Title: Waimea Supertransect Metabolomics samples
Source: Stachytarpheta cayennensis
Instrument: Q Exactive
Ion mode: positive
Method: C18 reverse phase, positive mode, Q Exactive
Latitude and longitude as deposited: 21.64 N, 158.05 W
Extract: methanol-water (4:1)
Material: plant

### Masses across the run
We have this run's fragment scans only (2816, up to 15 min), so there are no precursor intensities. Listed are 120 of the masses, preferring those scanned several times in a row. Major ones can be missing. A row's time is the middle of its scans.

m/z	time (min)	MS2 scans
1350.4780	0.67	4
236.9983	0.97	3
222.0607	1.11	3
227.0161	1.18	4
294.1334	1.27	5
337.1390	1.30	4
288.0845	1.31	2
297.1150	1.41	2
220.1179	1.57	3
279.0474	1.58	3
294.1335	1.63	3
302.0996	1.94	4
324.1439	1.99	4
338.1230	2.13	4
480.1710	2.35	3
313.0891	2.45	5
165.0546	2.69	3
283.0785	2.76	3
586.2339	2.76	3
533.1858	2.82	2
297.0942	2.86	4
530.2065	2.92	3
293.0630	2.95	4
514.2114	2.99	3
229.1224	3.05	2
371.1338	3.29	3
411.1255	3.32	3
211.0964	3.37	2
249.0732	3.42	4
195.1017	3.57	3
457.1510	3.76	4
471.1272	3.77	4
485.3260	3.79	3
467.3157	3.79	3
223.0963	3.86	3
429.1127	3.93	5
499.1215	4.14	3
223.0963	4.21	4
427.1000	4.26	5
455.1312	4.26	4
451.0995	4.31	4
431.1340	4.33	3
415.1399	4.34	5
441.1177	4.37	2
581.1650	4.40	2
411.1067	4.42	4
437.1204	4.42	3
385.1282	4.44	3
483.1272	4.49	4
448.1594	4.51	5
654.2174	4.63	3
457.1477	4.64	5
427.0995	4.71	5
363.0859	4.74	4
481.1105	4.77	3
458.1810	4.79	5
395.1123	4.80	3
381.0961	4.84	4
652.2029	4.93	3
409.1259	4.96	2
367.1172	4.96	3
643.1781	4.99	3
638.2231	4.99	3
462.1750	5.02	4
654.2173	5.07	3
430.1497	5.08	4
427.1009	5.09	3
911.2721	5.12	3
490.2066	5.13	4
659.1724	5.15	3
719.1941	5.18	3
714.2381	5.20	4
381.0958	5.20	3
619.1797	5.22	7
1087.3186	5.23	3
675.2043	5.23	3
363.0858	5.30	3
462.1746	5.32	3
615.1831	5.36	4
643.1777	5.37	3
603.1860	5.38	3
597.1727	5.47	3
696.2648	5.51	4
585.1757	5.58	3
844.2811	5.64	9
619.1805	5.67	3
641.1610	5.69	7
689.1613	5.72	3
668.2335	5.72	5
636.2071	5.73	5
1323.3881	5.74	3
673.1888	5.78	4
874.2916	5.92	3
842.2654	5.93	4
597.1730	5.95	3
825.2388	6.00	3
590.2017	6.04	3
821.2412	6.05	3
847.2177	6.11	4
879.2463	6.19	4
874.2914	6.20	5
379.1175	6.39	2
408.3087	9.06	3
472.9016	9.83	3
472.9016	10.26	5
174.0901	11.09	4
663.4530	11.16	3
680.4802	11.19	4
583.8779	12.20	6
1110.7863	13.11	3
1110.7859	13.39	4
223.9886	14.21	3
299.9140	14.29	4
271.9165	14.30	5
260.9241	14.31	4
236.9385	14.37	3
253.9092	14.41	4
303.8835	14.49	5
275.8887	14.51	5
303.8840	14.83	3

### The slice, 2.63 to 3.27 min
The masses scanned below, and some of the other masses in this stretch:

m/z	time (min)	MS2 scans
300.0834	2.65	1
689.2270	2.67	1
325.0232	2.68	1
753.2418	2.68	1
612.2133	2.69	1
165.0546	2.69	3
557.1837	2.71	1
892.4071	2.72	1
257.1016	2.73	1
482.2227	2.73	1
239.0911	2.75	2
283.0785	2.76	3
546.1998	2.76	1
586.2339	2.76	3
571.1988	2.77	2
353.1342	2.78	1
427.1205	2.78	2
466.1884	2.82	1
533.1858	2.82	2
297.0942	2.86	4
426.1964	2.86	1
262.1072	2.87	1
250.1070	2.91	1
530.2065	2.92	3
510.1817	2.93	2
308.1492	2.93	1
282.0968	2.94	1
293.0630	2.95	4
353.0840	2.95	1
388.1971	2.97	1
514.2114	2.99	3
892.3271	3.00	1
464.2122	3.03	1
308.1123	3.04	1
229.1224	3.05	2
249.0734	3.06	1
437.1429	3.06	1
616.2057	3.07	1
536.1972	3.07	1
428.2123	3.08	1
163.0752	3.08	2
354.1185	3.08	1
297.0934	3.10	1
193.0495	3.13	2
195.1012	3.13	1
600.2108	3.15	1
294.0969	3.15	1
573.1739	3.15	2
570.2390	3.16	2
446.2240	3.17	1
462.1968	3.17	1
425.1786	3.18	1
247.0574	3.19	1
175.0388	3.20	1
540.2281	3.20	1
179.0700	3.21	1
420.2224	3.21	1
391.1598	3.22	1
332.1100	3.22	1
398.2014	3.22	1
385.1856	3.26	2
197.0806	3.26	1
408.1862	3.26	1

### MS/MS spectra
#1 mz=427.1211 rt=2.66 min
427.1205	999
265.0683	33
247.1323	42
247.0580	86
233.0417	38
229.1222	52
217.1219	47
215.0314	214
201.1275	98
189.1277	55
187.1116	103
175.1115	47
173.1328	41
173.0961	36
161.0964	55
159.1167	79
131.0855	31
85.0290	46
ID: Tentatively Theviridoside, COC(=O)C1=COC(OC2OC(CO)C(O)C(O)C2O)C2C(CO)=CCC12O or a related isomer (C17H24O11, [M+Na]+).
Fragment ions:
  427.1205 = C17H24NaO11+ (precursor)
  265.0683 = C11H14NaO6+ loss of C6H10O5
  247.0580 = C11H12NaO5+ loss of C6H12O6
  233.0417 = C10H10NaO5+ loss of C7H14O6
  229.1222 = C15H17O2+
  217.1219 = C14H17O2+
  215.0314 = C10H8NaO4+
  201.1275 = C14H17O+
  189.1277 = C13H17O+
  187.1116 = C13H15O+
  175.1115 = C12H15O+
  173.1328 = C13H17+
  173.0961 = C12H13O+
  161.0964 = C11H13O+
  159.1167 = C12H15+
  131.0855 = C10H11+
  85.0290 = C4H5O2+
Ranked candidates for C17H24O11 [M+Na]+:
  Theviridoside, COC(=O)C1=COC(OC2OC(CO)C(O)C(O)C2O)C2C(CO)=CCC12O, p=0.19
  hastatoside, COC(=O)C1=COC(OC2OC(CO)C(O)C(O)C2O)C2C(C)CC(=O)C12O, p=0.06
  gardenoside, COC(=O)C1=COC(OC2OC(CO)C(O)C(O)C2O)C2C1C=CC2(O)CO, p=0.06
  COC(=O)C1=COC(OC2OC(CO)C(O)C(O)C2O)C2C1(O)CC1OC12C, p=0.05
  other, p=0.64

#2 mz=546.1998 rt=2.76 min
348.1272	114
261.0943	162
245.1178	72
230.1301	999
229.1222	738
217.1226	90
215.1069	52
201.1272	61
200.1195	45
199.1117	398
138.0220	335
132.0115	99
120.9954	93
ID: Candidate ion formulas, none certain: C24H36NO11S+ 0.42. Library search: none.

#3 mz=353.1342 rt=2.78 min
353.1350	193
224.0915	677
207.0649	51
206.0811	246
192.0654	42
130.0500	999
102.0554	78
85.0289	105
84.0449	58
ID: Tentative composition C16H21N2O7+. This scan alone may not settle the call.
Fragment ions:
  353.1350 = C16H21N2O7+ (precursor)
  224.0915 = C11H14NO4+ loss of C5H7NO3
  207.0649 = C11H11O4+ loss of C5H10N2O3
  206.0811 = C11H12NO3+ loss of C5H9NO4
  192.0654 = C10H10NO3+ loss of C6H11NO4
  130.0500 = C5H8NO3+
  102.0554 = C4H8NO2+
  85.0289 = C4H5O2+
  84.0449 = C4H6NO+

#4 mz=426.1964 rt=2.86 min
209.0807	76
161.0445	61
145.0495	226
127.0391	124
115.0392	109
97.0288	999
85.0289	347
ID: Likely formula C17H28O11 ([M+NH4]+, ion C17H32NO11+).
Fragment ions:
  209.0807 = C11H13O4+
  161.0445 = C6H9O5+
  145.0495 = C6H9O4+
  127.0391 = C6H7O3+
  115.0392 = C5H7O3+
  97.0288 = C5H5O2+
  85.0289 = C4H5O2+

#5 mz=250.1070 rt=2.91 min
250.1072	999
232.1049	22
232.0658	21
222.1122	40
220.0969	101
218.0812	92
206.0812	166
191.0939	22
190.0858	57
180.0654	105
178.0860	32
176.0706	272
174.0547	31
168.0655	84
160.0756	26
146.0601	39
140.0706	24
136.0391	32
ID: Ion formula C13H16NO4+; adduct and structure open.
Fragment ions:
  250.1072 = C13H16NO4+ (precursor)
  222.1122 = C12H16NO3+ loss of CO
  220.0969 = C12H14NO3+ loss of CH2O
  218.0812 = C12H12NO3+ loss of CH4O
  206.0812 = C11H12NO3+ loss of C2H4O
  190.0858 = C11H12NO2+ loss of C2H4O2
  180.0654 = C9H10NO3+ loss of C4H6O
  178.0860 = C10H12NO2+ loss of C3H4O2
  176.0706 = C10H10NO2+ loss of C3H6O2
  174.0547 = C10H8NO2+ loss of C3H8O2
  168.0655 = C8H10NO3+ loss of C5H6O
  160.0756 = C10H10NO+ loss of C3H6O3
  146.0601 = C9H8NO+ loss of C4H8O3
  140.0706 = C7H10NO2+ loss of C6H6O2
  136.0391 = C7H6NO2+ loss of C6H10O2

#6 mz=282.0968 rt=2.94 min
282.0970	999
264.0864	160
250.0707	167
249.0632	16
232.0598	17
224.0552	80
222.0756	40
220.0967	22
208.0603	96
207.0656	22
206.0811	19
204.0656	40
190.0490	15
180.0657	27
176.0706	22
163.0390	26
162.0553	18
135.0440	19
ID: Ion formula C13H16NO6+; adduct and structure open.
Fragment ions:
  282.0970 = C13H16NO6+ (precursor)
  264.0864 = C13H14NO5+ loss of H2O
  250.0707 = C12H12NO5+ loss of CH4O
  224.0552 = C10H10NO5+ loss of C3H6O
  220.0967 = C12H14NO3+ loss of CH2O3
  208.0603 = C10H10NO4+ loss of C3H6O2
  207.0656 = C11H11O4+ loss of C2H5NO2
  206.0811 = C11H12NO3+ loss of C2H4O3
  204.0656 = C11H10NO3+ loss of C2H6O3
  180.0657 = C9H10NO3+ loss of C4H6O3
  176.0706 = C10H10NO2+ loss of C3H6O4
  163.0390 = C9H7O3+ loss of C4H9NO3
  162.0553 = C9H8NO2+ loss of C4H8O4
  135.0440 = C8H7O2+ loss of C5H9NO4

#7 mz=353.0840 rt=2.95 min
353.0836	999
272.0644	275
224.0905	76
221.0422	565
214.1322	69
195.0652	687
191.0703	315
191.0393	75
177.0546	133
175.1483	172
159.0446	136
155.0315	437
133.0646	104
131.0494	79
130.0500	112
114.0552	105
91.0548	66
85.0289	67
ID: Likely formula C14H18O9 ([M+Na]+, ion C14H18NaO9+).
Fragment ions:
  353.0836 = C14H18NaO9+ (precursor)
  221.0422 = C9H10NaO5+ loss of C5H8O4
  195.0652 = C10H11O4+ loss of C4H7NaO5
  191.0703 = C11H11O3+ loss of C3H7NaO6
  177.0546 = C10H9O3+ loss of C4H9NaO6
  159.0446 = C10H7O2+
  155.0315 = C5H8NaO4+ loss of C9H10O5
  133.0646 = C9H9O+
  131.0494 = C9H7O+
  91.0548 = C7H7+
  85.0289 = C4H5O2+

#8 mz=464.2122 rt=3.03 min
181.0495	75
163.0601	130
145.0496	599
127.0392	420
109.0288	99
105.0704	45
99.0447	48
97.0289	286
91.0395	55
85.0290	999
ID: Likely formula C20H30O11 ([M+NH4]+, ion C20H34NO11+). Class: Organooxygen compounds.
Fragment ions:
  181.0495 = C9H9O4+
  163.0601 = C6H11O5+
  145.0496 = C6H9O4+
  127.0392 = C6H7O3+
  109.0288 = C6H5O2+
  105.0704 = C8H9+
  99.0447 = C5H7O2+
  97.0289 = C5H5O2+
  91.0395 = C3H7O3+
  85.0290 = C4H5O2+
Ranked candidates for C20H30O11 [M+NH4]+:
  OCC1OC(OCC2OC(OCCc3ccccc3)C(O)C(O)C2O)C(O)C(O)C1O, p=0.13
  Phenethyl sophoroside, OCC1OC(OC2C(OCCc3ccccc3)OC(CO)C(O)C2O)C(O)C(O)C1O, p=0.07
  other, p=0.80

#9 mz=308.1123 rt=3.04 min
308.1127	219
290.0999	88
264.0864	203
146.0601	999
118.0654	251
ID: Likely formula C15H17NO6 ([M+H]+, ion C15H18NO6+).
Fragment ions:
  308.1127 = C15H18NO6+ (precursor)
  264.0864 = C13H14NO5+ loss of C2H4O
  146.0601 = C9H8NO+ loss of C6H10O5
  118.0654 = C8H8N+ loss of C7H10O6
Ranked candidates for C15H17NO6 [M+H]+:
  1-(1-b-Glucopyranosyl)-1H-indole-3-carbaldehyde, O=Cc1cn(C2OC(CO)C(O)C(O)C2O)c2ccccc12, p=0.49
  beta-glucosyl-8-hydroxyquinoline, OCC1OC(Oc2cccc3cccnc23)C(O)C(O)C1O, p=0.05
  other, p=0.46

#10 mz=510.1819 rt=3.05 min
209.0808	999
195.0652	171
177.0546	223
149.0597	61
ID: Likely formula C20H28O14 ([M+NH4]+, ion C20H32NO14+). Class: Prenol lipids.
Fragment ions:
  209.0808 = C11H13O4+
  195.0652 = C10H11O4+
  177.0546 = C10H9O3+
  149.0597 = C9H9O2+
Ranked candidates for C20H28O14 [M+NH4]+:
  COC(=O)C1=COC(OC2OC(COC(=O)CC(=O)O)C(O)C(O)C2O)C2C1C(O)CC2(C)O (in silico), p=0.13
  other, p=0.87

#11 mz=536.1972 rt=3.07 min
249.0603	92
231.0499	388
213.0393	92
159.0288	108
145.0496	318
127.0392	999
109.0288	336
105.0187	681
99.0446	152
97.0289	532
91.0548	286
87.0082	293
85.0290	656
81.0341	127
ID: Likely formula C22H30O14 ([M+NH4]+, ion C22H34NO14+). Class: Organooxygen compounds.
Fragment ions:
  249.0603 = C9H13O8+
  231.0499 = C9H11O7+
  213.0393 = C9H9O6+
  159.0288 = C6H7O5+
  145.0496 = C6H9O4+
  127.0392 = C6H7O3+
  109.0288 = C6H5O2+
  105.0187 = C3H5O4+
  99.0446 = C5H7O2+
  97.0289 = C5H5O2+
  91.0548 = C7H7+
  87.0082 = C3H3O3+
  85.0290 = C4H5O2+
  81.0341 = C5H5O+

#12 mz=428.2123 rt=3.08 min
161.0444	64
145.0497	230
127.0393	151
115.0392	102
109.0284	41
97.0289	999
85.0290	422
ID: Tentative composition C17H34NO11+.
Fragment ions:
  161.0444 = C6H9O5+
  145.0497 = C6H9O4+
  127.0393 = C6H7O3+
  115.0392 = C5H7O3+
  109.0284 = C6H5O2+
  97.0289 = C5H5O2+
  85.0290 = C4H5O2+

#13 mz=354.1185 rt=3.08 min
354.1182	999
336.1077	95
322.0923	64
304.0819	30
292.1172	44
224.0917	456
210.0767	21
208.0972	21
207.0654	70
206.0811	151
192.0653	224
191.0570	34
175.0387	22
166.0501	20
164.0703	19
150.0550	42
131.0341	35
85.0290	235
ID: Ion formula C16H20NO8+; adduct and structure open.
Fragment ions:
  354.1182 = C16H20NO8+ (precursor)
  336.1077 = C16H18NO7+ loss of H2O
  322.0923 = C15H16NO7+ loss of CH4O
  304.0819 = C15H14NO6+
  224.0917 = C11H14NO4+ loss of C5H6O4
  210.0767 = C10H12NO4+ loss of C6H8O4
  208.0972 = C11H14NO3+ loss of C5H6O5
  207.0654 = C11H11O4+ loss of C5H9NO4
  206.0811 = C11H12NO3+ loss of C5H8O5
  192.0653 = C10H10NO3+ loss of C6H10O5
  175.0387 = C10H7O3+ loss of C6H13NO5
  166.0501 = C8H8NO3+ loss of C8H12O5
  164.0703 = C9H10NO2+ loss of C7H10O6
  150.0550 = C8H8NO2+
  131.0341 = C5H7O4+
  85.0290 = C4H5O2+

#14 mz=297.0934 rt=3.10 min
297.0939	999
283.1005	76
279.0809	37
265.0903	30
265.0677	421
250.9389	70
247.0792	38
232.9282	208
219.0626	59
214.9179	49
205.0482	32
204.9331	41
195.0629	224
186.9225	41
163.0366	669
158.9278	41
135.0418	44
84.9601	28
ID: Likely formula C12H18O7 ([M+Na]+, ion C12H18NaO7+).
Fragment ions:
  297.0939 = C12H18NaO7+ (precursor)
  247.0792 = C8H16NaO7+ loss of C4H2
  219.0626 = C10H12NaO4+ loss of C2H6O3
  205.0482 = C9H10NaO4+ loss of C3H8O3
  195.0629 = C8H12NaO4+ loss of C4H6O3
  163.0366 = C7H8NaO3+ loss of C5H10O4
  135.0418 = C6H8NaO2+ loss of C6H10O5

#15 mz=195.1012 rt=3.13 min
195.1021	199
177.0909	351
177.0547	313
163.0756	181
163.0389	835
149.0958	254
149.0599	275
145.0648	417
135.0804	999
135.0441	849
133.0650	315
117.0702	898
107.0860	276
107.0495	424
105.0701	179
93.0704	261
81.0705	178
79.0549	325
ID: Ion formula C11H15O3+; adduct and structure open.
Fragment ions:
  195.1021 = C11H15O3+ (precursor)
  177.0909 = C11H13O2+ loss of H2O
  163.0756 = C10H11O2+ loss of CH4O
  149.0958 = C10H13O+ loss of CH2O2
  149.0599 = C9H9O2+ loss of C2H6O
  145.0648 = C10H9O+
  135.0804 = C9H11O+ loss of C2H4O2
  135.0441 = C8H7O2+ loss of C3H8O
  133.0650 = C9H9O+ loss of C2H6O2
  117.0702 = C9H9+ loss of C2H6O3
  107.0860 = C8H11+ loss of C3H4O3
  107.0495 = C7H7O+ loss of C4H8O2
  105.0701 = C8H9+ loss of C3H6O3
  93.0704 = C7H9+ loss of C4H6O3
  81.0705 = C6H9+ loss of C5H6O3
  79.0549 = C6H7+ loss of C5H8O3

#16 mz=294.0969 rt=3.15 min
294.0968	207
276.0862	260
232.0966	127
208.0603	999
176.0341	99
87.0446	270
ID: Likely formula C14H15NO6 ([M+H]+, ion C14H16NO6+).
Fragment ions:
  294.0968 = C14H16NO6+ (precursor)
  232.0966 = C13H14NO3+ loss of CH2O3
  208.0603 = C10H10NO4+ loss of C4H6O2
  176.0341 = C9H6NO3+ loss of C5H10O3
  87.0446 = C4H7O2+

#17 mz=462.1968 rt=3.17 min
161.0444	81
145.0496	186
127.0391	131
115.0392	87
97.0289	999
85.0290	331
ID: Likely formula C20H28O11 ([M+NH4]+, ion C20H32NO11+). Class: Organooxygen compounds.
Fragment ions:
  161.0444 = C6H9O5+
  145.0496 = C6H9O4+
  127.0391 = C6H7O3+
  115.0392 = C5H7O3+
  97.0289 = C5H5O2+
  85.0290 = C4H5O2+

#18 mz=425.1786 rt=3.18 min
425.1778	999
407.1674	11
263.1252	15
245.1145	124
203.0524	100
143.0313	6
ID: Likely formula C19H30O9 ([M+Na]+, ion C19H30NaO9+).
Fragment ions:
  425.1778 = C19H30NaO9+ (precursor)
  407.1674 = C19H28NaO8+ loss of H2O
  263.1252 = C13H20NaO4+ loss of C6H10O5
  245.1145 = C13H18NaO3+ loss of C6H12O6
  203.0524 = C6H12NaO6+
  143.0313 = C4H8NaO4+

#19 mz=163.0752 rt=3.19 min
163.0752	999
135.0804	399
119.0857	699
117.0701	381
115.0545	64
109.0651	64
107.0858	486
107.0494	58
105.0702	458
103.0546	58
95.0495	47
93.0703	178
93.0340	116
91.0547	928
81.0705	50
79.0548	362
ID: Ion formula C10H11O2+; adduct and structure open.
Fragment ions:
  163.0752 = C10H11O2+ (precursor)
  135.0804 = C9H11O+ loss of CO
  119.0857 = C9H11+ loss of CO2
  117.0701 = C9H9+ loss of CH2O2
  115.0545 = C9H7+ loss of CH4O2
  109.0651 = C7H9O+ loss of C3H2O
  107.0858 = C8H11+ loss of C2O2
  107.0494 = C7H7O+ loss of C3H4O
  105.0702 = C8H9+ loss of C2H2O2
  103.0546 = C8H7+ loss of C2H4O2
  95.0495 = C6H7O+ loss of C4H4O
  93.0703 = C7H9+ loss of C3H2O2
  93.0340 = C6H5O+ loss of C4H6O
  91.0547 = C7H7+ loss of C3H4O2
  81.0705 = C6H9+ loss of C4H2O2
  79.0548 = C6H7+ loss of C4H4O2

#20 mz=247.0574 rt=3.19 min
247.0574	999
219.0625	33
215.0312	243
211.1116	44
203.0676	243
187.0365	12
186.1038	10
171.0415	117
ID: Likely formula C11H12O5 ([M+Na]+, ion C11H12NaO5+).
Fragment ions:
  247.0574 = C11H12NaO5+ (precursor)
  219.0625 = C10H12NaO4+ loss of CO
  215.0312 = C10H8NaO4+ loss of CH4O
  203.0676 = C10H12NaO3+ loss of CO2
  187.0365 = C9H8NaO3+ loss of C2H4O2
  171.0415 = C9H8NaO2+ loss of C2H4O3

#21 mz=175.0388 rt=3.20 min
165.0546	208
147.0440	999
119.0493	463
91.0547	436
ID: Ion formula C10H7O3+; adduct and structure open.
Fragment ions:
  147.0440 = C9H7O2+ loss of CO
  119.0493 = C8H7O+ loss of C2O2
  91.0547 = C7H7+ loss of C3O3

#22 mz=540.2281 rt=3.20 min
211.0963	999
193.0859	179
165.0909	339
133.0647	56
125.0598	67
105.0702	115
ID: Likely formula C22H34O14 ([M+NH4]+, ion C22H38NO14+). Class: Prenol lipids.
Fragment ions:
  211.0963 = C11H15O4+
  193.0859 = C11H13O3+
  165.0909 = C10H13O2+
  133.0647 = C9H9O+
  125.0598 = C7H9O2+
  105.0702 = C8H9+

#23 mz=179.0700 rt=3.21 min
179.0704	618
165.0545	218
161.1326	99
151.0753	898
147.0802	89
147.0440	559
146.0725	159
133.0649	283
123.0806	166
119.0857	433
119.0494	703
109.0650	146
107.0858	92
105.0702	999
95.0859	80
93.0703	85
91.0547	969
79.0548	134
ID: Ion formula C10H11O3+; adduct and structure open.
Fragment ions:
  179.0704 = C10H11O3+ (precursor)
  165.0545 = C9H9O3+ loss of CH2
  151.0753 = C9H11O2+ loss of CO
  147.0440 = C9H7O2+ loss of CH4O
  133.0649 = C9H9O+ loss of CH2O2
  123.0806 = C8H11O+ loss of C2O2
  119.0494 = C8H7O+ loss of C2H4O2
  109.0650 = C7H9O+ loss of C3H2O2
  107.0858 = C8H11+ loss of C2O3
  105.0702 = C8H9+ loss of C2H2O3
  95.0859 = C7H11+ loss of C3O3
  93.0703 = C7H9+ loss of C3H2O3
  91.0547 = C7H7+ loss of C3H4O3
  79.0548 = C6H7+ loss of C4H4O3

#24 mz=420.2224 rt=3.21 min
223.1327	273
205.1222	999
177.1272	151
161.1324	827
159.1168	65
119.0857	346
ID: Appears at about the same time as scan 18, and together they fit one molecule, C19H30O9, as [M+Na]+ there and [M+NH4]+ here. That would make the ion C19H34NO9+.
Fragment ions:
  223.1327 = C13H19O3+ loss of C6H15NO6
  205.1222 = C13H17O2+
  177.1272 = C12H17O+
  161.1324 = C12H17+
  159.1168 = C12H15+
  119.0857 = C9H11+

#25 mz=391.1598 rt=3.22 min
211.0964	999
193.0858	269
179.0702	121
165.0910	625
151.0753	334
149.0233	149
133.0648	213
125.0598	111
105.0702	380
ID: Likely formula C17H26O10 ([M+H]+, ion C17H27O10+). Class: Prenol lipids.
Fragment ions:
  211.0964 = C11H15O4+ loss of C6H12O6
  193.0858 = C11H13O3+ loss of C6H14O7
  179.0702 = C10H11O3+
  165.0910 = C10H13O2+
  151.0753 = C9H11O2+
  149.0233 = C8H5O3+
  133.0648 = C9H9O+
  125.0598 = C7H9O2+
  105.0702 = C8H9+
Ranked candidates for C17H26O10 [M+H]+:
  Mussaenoside, COC(=O)C1=COC(OC2OC(CO)C(O)C(O)C2O)C2C1CCC2(C)O, p=0.17
  COC(=O)C1COC(OC2OC(CO)C(O)C(O)C2O)C2C(CO)=CCC12, p=0.08
  COC(=O)C1COC(=O)C2C(C)CC(OC3OC(CO)C(O)C(O)C3O)C12, p=0.05
  COC(=O)C1=COC(OCC2OC(O)C(O)C(O)C2O)C2C1CCC2(C)O, p=0.05
  other, p=0.65

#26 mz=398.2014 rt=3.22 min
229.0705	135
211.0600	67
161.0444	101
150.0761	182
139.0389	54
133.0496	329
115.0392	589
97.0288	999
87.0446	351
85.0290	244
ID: Likely formula C16H28O10 ([M+NH4]+, ion C16H32NO10+).
Fragment ions:
  211.0600 = C10H11O5+
  161.0444 = C6H9O5+
  150.0761 = C5H12NO4+
  139.0389 = C7H7O3+
  133.0496 = C5H9O4+
  115.0392 = C5H7O3+
  97.0288 = C5H5O2+
  87.0446 = C4H7O2+
  85.0290 = C4H5O2+

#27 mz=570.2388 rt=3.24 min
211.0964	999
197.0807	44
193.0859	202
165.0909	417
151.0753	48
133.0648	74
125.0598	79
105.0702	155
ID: Likely formula C23H36O15 ([M+NH4]+, ion C23H40NO15+). Class: Prenol lipids.
Fragment ions:
  211.0964 = C11H15O4+
  197.0807 = C10H13O4+
  193.0859 = C11H13O3+
  165.0909 = C10H13O2+
  151.0753 = C9H11O2+
  133.0648 = C9H9O+
  125.0598 = C7H9O2+
  105.0702 = C8H9+

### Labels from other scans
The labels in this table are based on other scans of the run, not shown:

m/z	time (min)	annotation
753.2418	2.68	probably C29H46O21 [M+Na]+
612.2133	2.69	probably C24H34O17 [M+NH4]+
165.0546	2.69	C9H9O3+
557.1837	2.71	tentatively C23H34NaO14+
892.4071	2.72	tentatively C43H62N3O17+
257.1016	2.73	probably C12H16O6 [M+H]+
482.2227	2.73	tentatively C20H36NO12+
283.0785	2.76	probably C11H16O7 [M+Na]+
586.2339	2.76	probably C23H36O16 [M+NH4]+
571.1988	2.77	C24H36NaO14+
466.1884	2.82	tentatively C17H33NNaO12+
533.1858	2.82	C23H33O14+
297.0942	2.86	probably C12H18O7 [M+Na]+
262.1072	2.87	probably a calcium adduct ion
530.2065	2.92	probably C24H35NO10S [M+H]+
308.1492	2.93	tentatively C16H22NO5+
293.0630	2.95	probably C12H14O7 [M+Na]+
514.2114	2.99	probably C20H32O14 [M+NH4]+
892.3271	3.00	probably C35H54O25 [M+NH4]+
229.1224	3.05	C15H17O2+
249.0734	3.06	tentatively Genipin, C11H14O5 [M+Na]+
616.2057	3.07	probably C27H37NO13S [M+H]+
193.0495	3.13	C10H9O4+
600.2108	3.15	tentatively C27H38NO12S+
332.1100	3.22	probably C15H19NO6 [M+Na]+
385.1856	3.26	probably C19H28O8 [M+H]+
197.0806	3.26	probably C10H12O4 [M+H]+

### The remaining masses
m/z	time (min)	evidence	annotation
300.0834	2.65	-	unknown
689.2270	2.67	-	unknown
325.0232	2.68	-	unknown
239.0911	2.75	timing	probably [M+H-H2O]+ of the molecule that gives 257.1016 (C12H16O6)
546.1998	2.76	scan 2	unknown
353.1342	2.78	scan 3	tentatively C16H21N2O7+
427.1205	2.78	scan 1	tentatively Theviridoside or an isomer, C17H24O11 [M+Na]+
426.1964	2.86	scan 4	probably C17H28O11 [M+NH4]+
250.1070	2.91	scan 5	C13H16NO4+
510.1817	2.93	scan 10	probably C20H28O14 [M+NH4]+
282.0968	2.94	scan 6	C13H16NO6+
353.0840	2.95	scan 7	probably C14H18O9 [M+Na]+
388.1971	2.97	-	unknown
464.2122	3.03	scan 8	probably C20H30O11 [M+NH4]+
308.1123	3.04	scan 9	probably C15H17NO6 [M+H]+
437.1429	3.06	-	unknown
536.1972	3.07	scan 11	probably C22H30O14 [M+NH4]+
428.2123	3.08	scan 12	tentatively C17H34NO11+
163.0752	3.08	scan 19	C10H11O2+
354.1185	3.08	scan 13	C16H20NO8+
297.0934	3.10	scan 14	probably C12H18O7 [M+Na]+
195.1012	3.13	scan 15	C11H15O3+
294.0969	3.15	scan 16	probably C14H15NO6 [M+H]+
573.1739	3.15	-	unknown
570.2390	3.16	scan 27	probably C23H36O15 [M+NH4]+
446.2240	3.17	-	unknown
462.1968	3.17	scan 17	probably C20H28O11 [M+NH4]+
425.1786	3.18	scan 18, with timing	probably [M+Na]+ of the molecule that gives 420.2224 (C19H30O9)
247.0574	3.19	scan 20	probably C11H12O5 [M+Na]+
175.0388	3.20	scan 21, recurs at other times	C10H7O3+ (perhaps background, or a peak's tail)
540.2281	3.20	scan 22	probably C22H34O14 [M+NH4]+
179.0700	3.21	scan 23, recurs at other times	C10H11O3+ (perhaps background, or a peak's tail)
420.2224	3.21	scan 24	probably C19H30O9 [M+NH4]+
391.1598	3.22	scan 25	probably C17H26O10 [M+H]+
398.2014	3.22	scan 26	probably C16H28O10 [M+NH4]+
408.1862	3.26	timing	probably [M+NH4]+ of the molecule that gives 391.1598 (C17H26O10)

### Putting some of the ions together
- At 2.73 min, 2 masses probably come from one molecule, C12H16O6: 257.1016 [M+H]+ and 239.0911 [M+H-H2O]+.
- At 3.21 min, 2 masses probably come from one molecule, C19H30O9: 420.2224 [M+NH4]+ and 425.1786 [M+Na]+.
- At 3.22 min, 2 masses probably come from one molecule, C17H26O10: 391.1598 [M+H]+ and 408.1862 [M+NH4]+.